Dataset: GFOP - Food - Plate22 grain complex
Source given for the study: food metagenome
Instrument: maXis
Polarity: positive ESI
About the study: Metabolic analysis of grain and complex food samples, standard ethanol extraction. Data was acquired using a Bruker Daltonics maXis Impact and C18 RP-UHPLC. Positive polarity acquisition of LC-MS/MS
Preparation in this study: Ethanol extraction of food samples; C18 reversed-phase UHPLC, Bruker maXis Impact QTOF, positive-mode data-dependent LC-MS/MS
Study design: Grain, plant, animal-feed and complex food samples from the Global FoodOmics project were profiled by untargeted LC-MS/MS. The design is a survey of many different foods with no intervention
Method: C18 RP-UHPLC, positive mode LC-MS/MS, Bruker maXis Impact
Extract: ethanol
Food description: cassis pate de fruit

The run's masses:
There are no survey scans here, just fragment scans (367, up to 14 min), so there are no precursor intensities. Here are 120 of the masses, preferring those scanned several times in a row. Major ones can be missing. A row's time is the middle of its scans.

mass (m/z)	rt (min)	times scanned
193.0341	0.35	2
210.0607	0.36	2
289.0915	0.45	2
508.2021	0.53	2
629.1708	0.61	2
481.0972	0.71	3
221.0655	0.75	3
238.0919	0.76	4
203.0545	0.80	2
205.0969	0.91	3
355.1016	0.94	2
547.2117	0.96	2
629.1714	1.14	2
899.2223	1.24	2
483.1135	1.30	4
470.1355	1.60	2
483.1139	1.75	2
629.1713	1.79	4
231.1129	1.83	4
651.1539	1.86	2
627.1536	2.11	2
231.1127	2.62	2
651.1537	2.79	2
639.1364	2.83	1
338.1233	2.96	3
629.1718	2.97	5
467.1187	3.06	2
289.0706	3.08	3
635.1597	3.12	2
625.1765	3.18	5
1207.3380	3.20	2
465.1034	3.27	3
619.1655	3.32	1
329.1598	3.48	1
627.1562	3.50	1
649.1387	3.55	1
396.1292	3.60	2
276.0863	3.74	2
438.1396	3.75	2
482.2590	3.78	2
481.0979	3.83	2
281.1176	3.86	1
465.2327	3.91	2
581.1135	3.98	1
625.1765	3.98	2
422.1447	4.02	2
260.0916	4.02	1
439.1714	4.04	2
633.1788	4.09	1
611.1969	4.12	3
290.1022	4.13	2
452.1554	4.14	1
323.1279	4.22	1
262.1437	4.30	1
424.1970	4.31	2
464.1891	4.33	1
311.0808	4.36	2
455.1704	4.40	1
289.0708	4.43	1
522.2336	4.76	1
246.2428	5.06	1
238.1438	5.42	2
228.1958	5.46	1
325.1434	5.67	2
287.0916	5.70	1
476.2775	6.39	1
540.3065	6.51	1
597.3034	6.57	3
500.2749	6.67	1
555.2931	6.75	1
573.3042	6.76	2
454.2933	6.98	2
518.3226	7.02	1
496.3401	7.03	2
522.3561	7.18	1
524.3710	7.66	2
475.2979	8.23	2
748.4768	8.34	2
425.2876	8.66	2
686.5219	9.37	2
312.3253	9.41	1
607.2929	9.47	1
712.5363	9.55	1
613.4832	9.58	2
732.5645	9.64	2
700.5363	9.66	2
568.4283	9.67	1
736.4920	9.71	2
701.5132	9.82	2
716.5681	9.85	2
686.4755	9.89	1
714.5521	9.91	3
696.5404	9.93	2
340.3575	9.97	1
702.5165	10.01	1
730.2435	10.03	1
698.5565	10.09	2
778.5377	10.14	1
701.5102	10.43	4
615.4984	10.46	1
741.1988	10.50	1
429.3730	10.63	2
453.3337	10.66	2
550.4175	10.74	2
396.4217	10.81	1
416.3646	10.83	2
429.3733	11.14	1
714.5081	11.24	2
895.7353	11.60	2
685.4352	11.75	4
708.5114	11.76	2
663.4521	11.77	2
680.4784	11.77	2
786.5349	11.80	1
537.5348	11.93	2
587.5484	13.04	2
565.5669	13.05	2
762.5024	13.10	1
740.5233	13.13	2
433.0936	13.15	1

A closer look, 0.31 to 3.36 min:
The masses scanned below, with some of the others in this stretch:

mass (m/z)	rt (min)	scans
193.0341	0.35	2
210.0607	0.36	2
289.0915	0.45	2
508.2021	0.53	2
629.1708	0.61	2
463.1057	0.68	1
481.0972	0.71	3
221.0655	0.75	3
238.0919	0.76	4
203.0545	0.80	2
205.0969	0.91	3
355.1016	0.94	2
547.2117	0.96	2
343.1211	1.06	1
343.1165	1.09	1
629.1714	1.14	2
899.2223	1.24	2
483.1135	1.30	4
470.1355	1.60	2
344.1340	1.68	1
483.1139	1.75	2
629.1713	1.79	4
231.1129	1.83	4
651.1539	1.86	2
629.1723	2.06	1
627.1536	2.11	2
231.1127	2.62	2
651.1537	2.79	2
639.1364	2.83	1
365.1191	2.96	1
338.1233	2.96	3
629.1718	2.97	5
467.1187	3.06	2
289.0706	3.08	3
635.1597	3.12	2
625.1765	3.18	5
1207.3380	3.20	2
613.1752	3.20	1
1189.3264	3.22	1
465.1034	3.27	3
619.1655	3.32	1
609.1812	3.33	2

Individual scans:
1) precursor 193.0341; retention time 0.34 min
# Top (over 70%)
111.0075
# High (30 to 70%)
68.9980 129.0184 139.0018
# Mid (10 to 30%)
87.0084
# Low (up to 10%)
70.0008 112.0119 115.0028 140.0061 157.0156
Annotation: Level 2: Citric acid | C6H8O7 | [M+H]+ | O=C(O)CC(O)(CC(=O)O)C(=O)O No standard was run, so an isomer is possible.
Assigned peaks: 129.0184 = C5H5O4+ (CH2O2 + H2O lost); 115.0028 = C4H3O4+ (C2H6O3 lost); 111.0075 = C5H3O3+; 87.0084 = C3H3O3+; 68.9980 = C3HO2+

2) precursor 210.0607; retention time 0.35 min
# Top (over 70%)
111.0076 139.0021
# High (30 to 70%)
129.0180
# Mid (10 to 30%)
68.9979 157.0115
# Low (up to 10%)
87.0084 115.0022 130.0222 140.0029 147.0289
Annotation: Elutes with scan 1, and together they fit one molecule, C6H8O7, as [M+H]+ there and [M+NH4]+ here. [M+NH4]+ of C6H8O7, probably Citric acid, O=C(O)CC(O)(CC(=O)O)C(=O)O. (p = 0.79).
Structure candidates for C6H8O7 [M+NH4]+, most likely first: Citric acid, O=C(O)CC(O)(CC(=O)O)C(=O)O (0.79); other (0.21)
Assigned peaks: 147.0289 = C5H7O5+ (CH5NO2 lost); 129.0180 = C5H5O4+; 115.0022 = C4H3O4+; 111.0076 = C5H3O3+; 87.0084 = C3H3O3+; 68.9979 = C3HO2+

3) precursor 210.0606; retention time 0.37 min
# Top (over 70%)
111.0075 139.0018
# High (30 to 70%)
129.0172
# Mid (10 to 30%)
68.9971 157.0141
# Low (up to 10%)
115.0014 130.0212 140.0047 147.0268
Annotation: Appears at about the same time as scan 1, and together they fit one molecule, C6H8O7, as [M+H]+ there and [M+NH4]+ here. Tentatively Citric acid, O=C(O)CC(O)(CC(=O)O)C(=O)O (C6H8O7, [M+NH4]+). This ion alone may not settle the call. (p = 0.51).
Assigned peaks: 129.0172 = C5H5O4+; 111.0075 = C5H3O3+; 68.9971 = C3HO2+

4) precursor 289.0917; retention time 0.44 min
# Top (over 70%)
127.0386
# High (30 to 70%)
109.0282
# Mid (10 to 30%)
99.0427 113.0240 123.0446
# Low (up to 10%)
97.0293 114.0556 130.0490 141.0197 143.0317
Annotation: Mass differences fit C6H10O5 to 127.0386, C6H12O6 to 109.0282. Small ions: 130.0490 C5H8NO3+, 123.0446 C7H7O2+, 114.0556 C5H8NO2+, 113.0240 C5H5O3+. No formula scored well. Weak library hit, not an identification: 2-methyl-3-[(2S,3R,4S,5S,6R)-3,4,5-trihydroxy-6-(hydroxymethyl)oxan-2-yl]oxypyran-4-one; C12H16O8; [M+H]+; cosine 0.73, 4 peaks.

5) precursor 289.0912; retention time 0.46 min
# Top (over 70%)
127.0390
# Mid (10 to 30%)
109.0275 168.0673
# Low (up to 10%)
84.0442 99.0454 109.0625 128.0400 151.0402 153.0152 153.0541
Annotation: Mass differences fit C6H10O5 to 127.0390, C6H12O6 to 109.0275. Small ions: 127.0390 C6H7O3+. No formula scored well. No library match.

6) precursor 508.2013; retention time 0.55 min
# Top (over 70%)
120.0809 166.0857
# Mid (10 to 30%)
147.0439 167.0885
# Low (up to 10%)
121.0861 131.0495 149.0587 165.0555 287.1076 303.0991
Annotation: Small ions: 120.0809 C8H10N+. Possible markers: 120.0809 (phenylalanine immonium). No formula scored well. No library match.

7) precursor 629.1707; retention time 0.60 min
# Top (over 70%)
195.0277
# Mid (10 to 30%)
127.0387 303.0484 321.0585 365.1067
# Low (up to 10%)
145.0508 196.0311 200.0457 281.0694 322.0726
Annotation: Best ion formula, uncertain: C27H33O17+.

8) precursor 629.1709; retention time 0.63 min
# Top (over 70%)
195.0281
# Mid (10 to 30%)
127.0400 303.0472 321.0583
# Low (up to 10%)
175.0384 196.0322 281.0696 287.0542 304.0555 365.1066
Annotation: Best ion formula, uncertain: C27H33O17+. (p = 0.70).
Assigned peaks: 365.1066 = C14H21O11+; 287.0542 = C15H11O6+; 195.0281 = C9H7O5+; 175.0384 = C10H7O3+

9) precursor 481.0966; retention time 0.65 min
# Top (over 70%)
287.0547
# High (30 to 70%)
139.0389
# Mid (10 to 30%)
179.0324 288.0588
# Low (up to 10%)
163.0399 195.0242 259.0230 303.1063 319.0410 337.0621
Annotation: Small ions: 139.0389 C7H7O3+. Ranked ion formulas (unconfirmed): C15H22N4O12P+ 0.34. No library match.

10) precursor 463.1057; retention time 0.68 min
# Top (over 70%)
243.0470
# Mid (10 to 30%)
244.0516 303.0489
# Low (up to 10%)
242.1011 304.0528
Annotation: Likely formula C8H12O7 ([2M+Na]+, ion C16H24NaO14+). This ion alone may not settle the call. (p = 0.93).
Assigned peaks: 243.0470 = C8H12NaO7+

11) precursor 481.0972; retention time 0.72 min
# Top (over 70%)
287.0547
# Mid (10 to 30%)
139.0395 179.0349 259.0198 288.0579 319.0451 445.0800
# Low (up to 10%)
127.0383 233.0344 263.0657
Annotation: Mass differences fit C6H10O5 to 319.0451. Small ions: 139.0395 C7H7O3+. No formula scored well. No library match.

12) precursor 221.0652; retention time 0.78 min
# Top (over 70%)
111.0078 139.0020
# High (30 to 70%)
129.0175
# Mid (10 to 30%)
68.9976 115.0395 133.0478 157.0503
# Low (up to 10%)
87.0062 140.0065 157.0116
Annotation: Appears at about the same time as scan 10, and together they fit one molecule, C8H12O7, as [2M+Na]+ there and [M+H]+ here. The ion is then C8H13O7+.
Structure candidates for C8H12O7 [M+H]+, most likely first: 2-(2-ethoxy-2-oxoethyl)-2-hydroxybutanedioic acid, CCOC(=O)CC(O)(CC(=O)O)C(=O)O (0.40); Citronensauredimethylester, COC(=O)CC(O)(CC(=O)OC)C(=O)O (0.04); 3-ethoxycarbonyl-3-hydroxypentanedioic acid, CCOC(=O)C(O)(CC(=O)O)CC(=O)O (0.03); other (0.53)
Assigned peaks: 157.0503 = C7H9O4+ (CH2O2 + H2O lost); 129.0175 = C5H5O4+ (C3H8O3 lost); 115.0395 = C5H7O3+; 111.0078 = C5H3O3+; 68.9976 = C3HO2+

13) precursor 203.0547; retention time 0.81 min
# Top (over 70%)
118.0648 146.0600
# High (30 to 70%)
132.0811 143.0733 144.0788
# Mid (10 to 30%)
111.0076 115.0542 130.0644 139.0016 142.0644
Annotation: Ion formula C8H11O6+; adduct and structure open. A better scan would help confirm this. Much of the strong signal is not assigned to this ion.

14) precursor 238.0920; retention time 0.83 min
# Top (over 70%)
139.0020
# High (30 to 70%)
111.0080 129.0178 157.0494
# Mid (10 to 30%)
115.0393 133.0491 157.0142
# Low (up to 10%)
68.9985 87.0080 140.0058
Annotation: Comes out with scan 10, and the two masses fit one molecule, C8H12O7, as [2M+Na]+ there and [M+NH4]+ here. So this ion is probably C8H16NO7+.
Structure candidates for C8H12O7 [M+NH4]+, most likely first: 2-(2-ethoxy-2-oxoethyl)-2-hydroxybutanedioic acid, CCOC(=O)CC(O)(CC(=O)O)C(=O)O (0.24); 3-ethoxycarbonyl-3-hydroxypentanedioic acid, CCOC(=O)C(O)(CC(=O)O)CC(=O)O (0.06); other (0.70)
Assigned peaks: 157.0494 = C7H9O4+; 133.0491 = C5H9O4+; 129.0178 = C5H5O4+; 115.0393 = C5H7O3+; 111.0080 = C5H3O3+; 87.0080 = C3H3O3+

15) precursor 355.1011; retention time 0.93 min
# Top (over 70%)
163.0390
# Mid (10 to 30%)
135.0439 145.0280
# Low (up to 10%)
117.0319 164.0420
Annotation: [M+H]+, C16H18O9, O=C(C=Cc1ccc(O)c(O)c1)OC1CC(O)(C(=O)O)CC(O)C1O, Chlorogenic Acid [level 2] The spectrum does not separate it from Cryptochlorogenic acid (O=C(C=Cc1ccc(O)c(O)c1)OC1C(O)CC(O)(C(=O)O)CC1O).
Assigned peaks: 163.0390 = C9H7O3+; 145.0280 = C9H5O2+; 135.0439 = C8H7O2+

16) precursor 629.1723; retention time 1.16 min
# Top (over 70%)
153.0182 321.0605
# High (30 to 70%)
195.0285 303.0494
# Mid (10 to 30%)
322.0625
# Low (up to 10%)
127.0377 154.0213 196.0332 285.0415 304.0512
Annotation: Likely formula C27H32O17 ([M+H]+, ion C27H33O17+). (p = 0.94).
Assigned peaks: 321.0605 = C15H13O8+; 303.0494 = C15H11O7+; 195.0285 = C9H7O5+; 153.0182 = C7H5O4+

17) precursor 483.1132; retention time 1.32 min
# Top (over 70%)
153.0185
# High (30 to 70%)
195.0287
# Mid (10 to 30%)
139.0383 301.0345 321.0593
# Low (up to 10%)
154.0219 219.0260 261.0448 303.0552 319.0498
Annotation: Likely formula C21H22O13 ([M+H]+, ion C21H23O13+). (p = 0.96). Likely class: Flavonoids.
Assigned peaks: 321.0593 = C15H13O8+; 319.0498 = C8H15O13+; 303.0552 = C8H15O12+; 301.0345 = C15H9O7+; 261.0448 = C6H13O11+; 195.0287 = C9H7O5+; 153.0185 = C7H5O4+; 139.0383 = C7H7O3+

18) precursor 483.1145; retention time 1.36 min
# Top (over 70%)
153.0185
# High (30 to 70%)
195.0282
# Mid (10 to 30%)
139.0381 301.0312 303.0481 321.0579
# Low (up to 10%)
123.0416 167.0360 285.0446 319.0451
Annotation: No formula scored well. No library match.

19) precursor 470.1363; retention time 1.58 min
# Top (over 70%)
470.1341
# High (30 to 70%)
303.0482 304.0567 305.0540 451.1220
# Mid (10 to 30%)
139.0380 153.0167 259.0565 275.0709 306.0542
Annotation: Ranked ion formulas (unconfirmed): C21H25N3NaO6S+ 0.08. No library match.

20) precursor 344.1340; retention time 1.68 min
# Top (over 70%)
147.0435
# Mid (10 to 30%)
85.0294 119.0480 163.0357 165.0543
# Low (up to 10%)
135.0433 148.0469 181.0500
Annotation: [M+NH4]+ of C15H18O8; a weak lead is Coumaroyl Hexoside, O=C(C=Cc1ccc(O)cc1)OC1OC(CO)C(O)C(O)C1O or something close to it. (p = 0.57).
Assigned peaks: 181.0500 = C9H9O4+; 165.0543 = C9H9O3+; 147.0435 = C9H7O2+; 135.0433 = C8H7O2+

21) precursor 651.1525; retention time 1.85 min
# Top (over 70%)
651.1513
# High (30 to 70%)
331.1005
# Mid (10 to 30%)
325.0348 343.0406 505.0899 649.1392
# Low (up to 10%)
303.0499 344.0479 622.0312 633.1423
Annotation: Likely formula C27H32O17 ([M+Na]+, ion C27H32NaO17+). (p = 0.97).
Assigned peaks: 651.1513 = C27H32NaO17+ precursor; 633.1423 = C27H30NaO16+ (H2O lost); 325.0348 = C17H9O7+; 303.0499 = C15H11O7+

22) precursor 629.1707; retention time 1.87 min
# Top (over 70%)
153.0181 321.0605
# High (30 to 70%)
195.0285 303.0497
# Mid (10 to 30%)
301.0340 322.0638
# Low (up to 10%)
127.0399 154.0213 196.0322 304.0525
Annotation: Comes out with scan 21, and the two masses fit one molecule, C27H32O17, as [M+Na]+ there and [M+H]+ here. So this ion is probably C27H33O17+.
Assigned peaks: 321.0605 = C15H13O8+; 303.0497 = C15H11O7+; 301.0340 = C15H9O7+; 195.0285 = C9H7O5+; 153.0181 = C7H5O4+

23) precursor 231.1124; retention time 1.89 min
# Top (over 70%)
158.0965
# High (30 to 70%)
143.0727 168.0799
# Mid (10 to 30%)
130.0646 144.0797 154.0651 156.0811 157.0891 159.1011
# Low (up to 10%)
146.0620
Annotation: [M+H]+ of Tetrahydroharman-3-carboxylic acid (C13H14N2O2); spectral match. CC1NC(C(=O)O)Cc2c1[nH]c1ccccc21 A positional isomer or stereoisomer could give the same spectrum.
Assigned peaks: 168.0799 = C12H10N+ (CH5NO2 lost); 158.0965 = C11H12N+ (C2H3NO2 lost); 157.0891 = C11H11N+•; 156.0811 = C11H10N+ (C2H5NO2 lost); 154.0651 = C11H8N+ (C2H7NO2 lost); 144.0797 = C10H10N+ (C3H5NO2 lost); 143.0727 = C10H9N+•; 130.0646 = C9H8N+ indolylmethyl (quinolinium)

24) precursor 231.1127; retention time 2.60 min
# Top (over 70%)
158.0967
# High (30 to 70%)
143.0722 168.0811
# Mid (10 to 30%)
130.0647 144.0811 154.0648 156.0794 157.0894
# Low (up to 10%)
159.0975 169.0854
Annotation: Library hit: Tetrahydroharman-3-carboxylic acid; C13H14N2O2; [M+H]+; c12c([nH]c3ccccc13)C(C)NC(C(=O)O)C2. A positional isomer or stereoisomer could give the same spectrum.
Assigned peaks: 168.0811 = C12H10N+ (CH5NO2 lost); 158.0967 = C11H12N+ (C2H3NO2 lost); 157.0894 = C11H11N+•; 154.0648 = C11H8N+ (C2H7NO2 lost); 144.0811 = C10H10N+ (C3H5NO2 lost); 143.0722 = C10H9N+•; 130.0647 = C9H8N+ indolylmethyl (quinolinium)

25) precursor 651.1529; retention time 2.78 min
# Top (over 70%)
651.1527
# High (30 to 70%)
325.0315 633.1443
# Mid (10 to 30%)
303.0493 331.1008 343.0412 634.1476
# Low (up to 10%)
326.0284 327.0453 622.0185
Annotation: Likely formula C27H32O17 ([M+Na]+, ion C27H32NaO17+). (p = 0.96).
Assigned peaks: 651.1527 = C27H32NaO17+ precursor; 633.1443 = C27H30NaO16+ (H2O lost); 343.0412 = C15H12NaO8+; 325.0315 = C15H10NaO7+; 303.0493 = C15H11O7+

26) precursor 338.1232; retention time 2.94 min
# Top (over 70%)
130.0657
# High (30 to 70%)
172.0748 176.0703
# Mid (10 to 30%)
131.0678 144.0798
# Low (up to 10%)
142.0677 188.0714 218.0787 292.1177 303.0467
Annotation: Tentatively N-glucopyranosyl indole-3-acetic acid, O=C(O)Cc1cn(C2OC(CO)C(O)C(O)C2O)c2ccccc12 (C16H19NO7, [M+H]+). (p = 0.67).
Structure candidates for C16H19NO7 [M+H]+, most likely first: N-glucopyranosyl indole-3-acetic acid, O=C(O)Cc1cn(C2OC(CO)C(O)C(O)C2O)c2ccccc12 (0.67); other (0.33)
Assigned peaks: 292.1177 = C15H18NO5+ (CH2O2 lost); 188.0714 = C11H10NO2+; 176.0703 = C10H10NO2+; 172.0748 = C11H10NO+; 144.0798 = C10H10N+; 130.0657 = C9H8N+

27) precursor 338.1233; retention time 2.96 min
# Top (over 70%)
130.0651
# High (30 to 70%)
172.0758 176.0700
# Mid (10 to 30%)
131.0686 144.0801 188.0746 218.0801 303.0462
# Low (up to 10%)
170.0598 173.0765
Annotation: Tentatively N-glucopyranosyl indole-3-acetic acid, O=C(O)Cc1cn(C2OC(CO)C(O)C(O)C2O)c2ccccc12 (C16H19NO7, [M+H]+). (p = 0.67).
Structure candidates for C16H19NO7 [M+H]+, most likely first: N-glucopyranosyl indole-3-acetic acid, O=C(O)Cc1cn(C2OC(CO)C(O)C(O)C2O)c2ccccc12 (0.67); other (0.33)
Assigned peaks: 218.0801 = C12H12NO3+; 176.0700 = C10H10NO2+; 172.0758 = C11H10NO+; 170.0598 = C11H8NO+; 144.0801 = C10H10N+; 130.0651 = C9H8N+

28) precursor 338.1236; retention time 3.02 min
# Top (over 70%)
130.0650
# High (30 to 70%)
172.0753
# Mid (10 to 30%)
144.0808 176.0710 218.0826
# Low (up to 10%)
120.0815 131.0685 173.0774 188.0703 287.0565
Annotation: Tentatively N-glucopyranosyl indole-3-acetic acid, O=C(O)Cc1cn(C2OC(CO)C(O)C(O)C2O)c2ccccc12 (C16H19NO7, [M+H]+). (p = 0.67).
Structure candidates for C16H19NO7 [M+H]+, most likely first: N-glucopyranosyl indole-3-acetic acid, O=C(O)Cc1cn(C2OC(CO)C(O)C(O)C2O)c2ccccc12 (0.67); other (0.33)
Assigned peaks: 188.0703 = C11H10NO2+; 176.0710 = C10H10NO2+; 172.0753 = C11H10NO+; 144.0808 = C10H10N+; 130.0650 = C9H8N+; 120.0815 = C8H10N+

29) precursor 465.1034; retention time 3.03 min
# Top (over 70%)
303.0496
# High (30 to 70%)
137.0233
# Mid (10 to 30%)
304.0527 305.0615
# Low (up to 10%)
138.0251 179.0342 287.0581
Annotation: Ion formula C21H21O12+; adduct and structure open. (p = 1.00).
Assigned peaks: 303.0496 = C15H11O7+; 137.0233 = C7H5O3+

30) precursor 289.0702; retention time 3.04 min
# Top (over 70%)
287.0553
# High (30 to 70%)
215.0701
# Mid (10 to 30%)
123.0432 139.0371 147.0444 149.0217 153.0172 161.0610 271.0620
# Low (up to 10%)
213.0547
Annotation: Best ion formula, uncertain: C15H13O6+. Possibly formed in the source.

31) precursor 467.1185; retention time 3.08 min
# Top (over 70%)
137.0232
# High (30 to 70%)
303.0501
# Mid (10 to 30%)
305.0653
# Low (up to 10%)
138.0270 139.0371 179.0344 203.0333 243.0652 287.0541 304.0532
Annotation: Ion formula C21H23O12+; adduct and structure open. (p = 0.99).
Assigned peaks: 305.0653 = C15H13O7+; 303.0501 = C15H11O7+; 287.0541 = C15H11O6+; 243.0652 = C14H11O4+; 179.0344 = C9H7O4+; 137.0232 = C7H5O3+

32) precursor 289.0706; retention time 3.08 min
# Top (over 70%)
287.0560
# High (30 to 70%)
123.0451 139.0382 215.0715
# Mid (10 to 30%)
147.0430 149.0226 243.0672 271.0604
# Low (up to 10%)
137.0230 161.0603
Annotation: Likely formula C15H12O6 ([M+H]+, ion C15H13O6+).

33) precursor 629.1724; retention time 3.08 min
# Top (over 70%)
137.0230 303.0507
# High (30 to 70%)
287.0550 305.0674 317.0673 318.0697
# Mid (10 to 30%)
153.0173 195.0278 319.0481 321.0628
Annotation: Likely formula C27H32O17 ([M+H]+, ion C27H33O17+). A better scan would help confirm this. (p = 0.88).
Assigned peaks: 303.0507 = C15H11O7+; 287.0550 = C15H11O6+; 195.0278 = C9H7O5+; 153.0173 = C7H5O4+; 137.0230 = C7H5O3+

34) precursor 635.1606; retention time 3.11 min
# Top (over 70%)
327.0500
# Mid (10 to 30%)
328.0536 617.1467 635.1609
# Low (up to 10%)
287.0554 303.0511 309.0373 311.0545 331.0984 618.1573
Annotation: Likely formula C27H32O16 ([M+Na]+, ion C27H32NaO16+). (p = 0.72).
Assigned peaks: 635.1609 = C27H32NaO16+ precursor; 617.1467 = C27H30NaO15+ (H2O lost); 331.0984 = C12H20NaO9+; 327.0500 = C17H11O7+; 311.0545 = C17H11O6+; 309.0373 = C15H10NaO6+; 287.0554 = C15H11O6+

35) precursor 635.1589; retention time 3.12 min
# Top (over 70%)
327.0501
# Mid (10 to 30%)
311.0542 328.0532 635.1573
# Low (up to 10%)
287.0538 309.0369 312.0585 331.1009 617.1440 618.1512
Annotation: Likely formula C27H32O16 ([M+Na]+, ion C27H32NaO16+). (p = 0.72).
Assigned peaks: 635.1573 = C27H32NaO16+ precursor; 327.0501 = C17H11O7+; 311.0542 = C17H11O6+; 309.0369 = C15H10NaO6+

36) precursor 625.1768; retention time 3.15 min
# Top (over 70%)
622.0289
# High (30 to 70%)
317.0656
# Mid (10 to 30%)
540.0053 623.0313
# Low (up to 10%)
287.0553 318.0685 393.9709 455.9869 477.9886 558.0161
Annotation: Ion formula C28H33O16+; adduct and structure open. Much of the strong signal is not assigned to this ion.

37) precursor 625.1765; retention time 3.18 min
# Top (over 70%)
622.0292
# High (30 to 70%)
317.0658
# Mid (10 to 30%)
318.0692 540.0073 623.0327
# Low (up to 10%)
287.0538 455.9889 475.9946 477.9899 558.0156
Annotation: Ion formula C28H33O16+; adduct and structure open. Much of the strong signal is not assigned to this ion.

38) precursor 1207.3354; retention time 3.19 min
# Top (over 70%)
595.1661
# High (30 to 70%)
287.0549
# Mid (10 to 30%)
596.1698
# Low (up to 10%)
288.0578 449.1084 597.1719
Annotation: Best ion formula, uncertain: C54H63O31+. This ion alone may not settle the call. Much of the strong signal is not assigned to this ion.

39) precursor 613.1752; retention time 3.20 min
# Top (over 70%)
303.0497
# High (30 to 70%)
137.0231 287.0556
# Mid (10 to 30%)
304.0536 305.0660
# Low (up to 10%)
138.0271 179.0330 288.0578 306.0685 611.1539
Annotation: Ion formula C27H33O16+; adduct and structure open. (p = 0.90).
Assigned peaks: 305.0660 = C15H13O7+; 303.0497 = C15H11O7+; 287.0556 = C15H11O6+; 137.0231 = C7H5O3+

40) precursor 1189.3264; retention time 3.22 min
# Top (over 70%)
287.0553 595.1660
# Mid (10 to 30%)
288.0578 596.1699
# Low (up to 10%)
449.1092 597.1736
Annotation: Best ion formula, uncertain: C54H61O30+. Much of the strong signal is not assigned to this ion.

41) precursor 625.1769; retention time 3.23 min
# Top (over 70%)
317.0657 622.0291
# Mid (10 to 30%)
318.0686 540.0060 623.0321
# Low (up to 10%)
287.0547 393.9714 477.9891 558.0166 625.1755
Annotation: Ion formula C28H33O16+; adduct and structure open. Much of the strong signal is not assigned to this ion.

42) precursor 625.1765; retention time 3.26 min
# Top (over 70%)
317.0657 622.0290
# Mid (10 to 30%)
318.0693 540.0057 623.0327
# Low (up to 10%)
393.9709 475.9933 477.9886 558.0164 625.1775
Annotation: Ion formula C28H33O16+; adduct and structure open.

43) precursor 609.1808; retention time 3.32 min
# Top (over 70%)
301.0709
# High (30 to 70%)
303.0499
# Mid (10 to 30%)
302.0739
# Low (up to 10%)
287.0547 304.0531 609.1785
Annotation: Likely formula C28H33O15 ([M]+, ion C28H33O15+). (p = 0.71).
Assigned peaks: 609.1785 = C28H33O15+ precursor; 303.0499 = C15H11O7+; 301.0709 = C16H13O6+; 287.0547 = C15H11O6+

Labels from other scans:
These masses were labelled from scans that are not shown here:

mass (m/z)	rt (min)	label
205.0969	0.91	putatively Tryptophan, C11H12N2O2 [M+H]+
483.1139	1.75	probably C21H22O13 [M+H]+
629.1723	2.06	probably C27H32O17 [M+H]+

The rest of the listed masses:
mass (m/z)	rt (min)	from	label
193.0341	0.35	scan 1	putatively Citric acid, C6H8O7 [M+H]+
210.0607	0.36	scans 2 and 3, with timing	probably [M+NH4]+ of the molecule that gives 193.0341 (putatively Citric acid)
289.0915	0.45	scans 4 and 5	unknown
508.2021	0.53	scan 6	unknown
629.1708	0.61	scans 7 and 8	tentatively C27H33O17+
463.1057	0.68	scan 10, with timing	probably [2M+Na]+ of the molecule that gives 221.0655 (C8H12O7)
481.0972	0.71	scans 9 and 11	unknown
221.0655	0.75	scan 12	probably C8H12O7 [M+H]+
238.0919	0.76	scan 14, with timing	probably [M+NH4]+ of the molecule that gives 221.0655 (C8H12O7)
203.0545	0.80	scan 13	probably C8H11O6+ (the spectrum may be mixed)
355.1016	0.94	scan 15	putatively Chlorogenic Acid or an isomer, C16H18O9 [M+H]+
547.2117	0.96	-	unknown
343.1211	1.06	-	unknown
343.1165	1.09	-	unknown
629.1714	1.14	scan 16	probably C27H32O17 [M+H]+
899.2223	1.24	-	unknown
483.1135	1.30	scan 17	probably C21H22O13 [M+H]+
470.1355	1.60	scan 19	unknown
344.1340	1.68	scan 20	tentatively Coumaroyl Hexoside or an isomer, C15H18O8 [M+NH4]+
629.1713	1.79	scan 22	probably C27H32O17 [M+H]+
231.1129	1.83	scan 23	putatively Tetrahydroharman-3-carboxylic acid, C13H14N2O2 [M+H]+
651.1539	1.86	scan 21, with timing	probably [M+Na]+ of the molecule that gives 629.1713 (C27H32O17)
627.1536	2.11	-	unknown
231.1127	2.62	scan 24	putatively Tetrahydroharman-3-carboxylic acid, C13H14N2O2 [M+H]+
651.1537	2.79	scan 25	probably C27H32O17 [M+Na]+
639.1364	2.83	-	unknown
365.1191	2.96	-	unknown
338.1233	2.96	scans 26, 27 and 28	tentatively N-glucopyranosyl indole-3-acetic acid, C16H19NO7 [M+H]+
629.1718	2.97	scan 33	probably C27H32O17 [M+H]+
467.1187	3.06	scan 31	C21H23O12+
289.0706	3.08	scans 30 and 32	probably C15H12O6 [M+H]+
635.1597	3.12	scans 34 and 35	probably C27H32O16 [M+Na]+
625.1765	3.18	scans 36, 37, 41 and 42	probably C28H33O16+ (the spectrum may be mixed)
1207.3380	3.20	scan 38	tentatively C54H63O31+ (the spectrum may be mixed)
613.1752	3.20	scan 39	C27H33O16+
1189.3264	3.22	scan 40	tentatively C54H61O30+ (the spectrum may be mixed)
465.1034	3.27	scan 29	C21H21O12+
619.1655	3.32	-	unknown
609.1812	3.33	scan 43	probably C28H33O15 [M]+

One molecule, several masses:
- At 0.35 min, 2 masses probably come from one molecule, putatively Citric acid (C6H8O7): 193.0341 [M+H]+ and 210.0607 [M+NH4]+.
- At 0.75 min, 3 masses probably come from one molecule, C8H12O7: 221.0655 [M+H]+, 238.0919 [M+NH4]+ and 463.1057 [2M+Na]+.
- At 1.79 min, 2 masses probably come from one molecule, C27H32O17: 629.1713 [M+H]+ and 651.1539 [M+Na]+.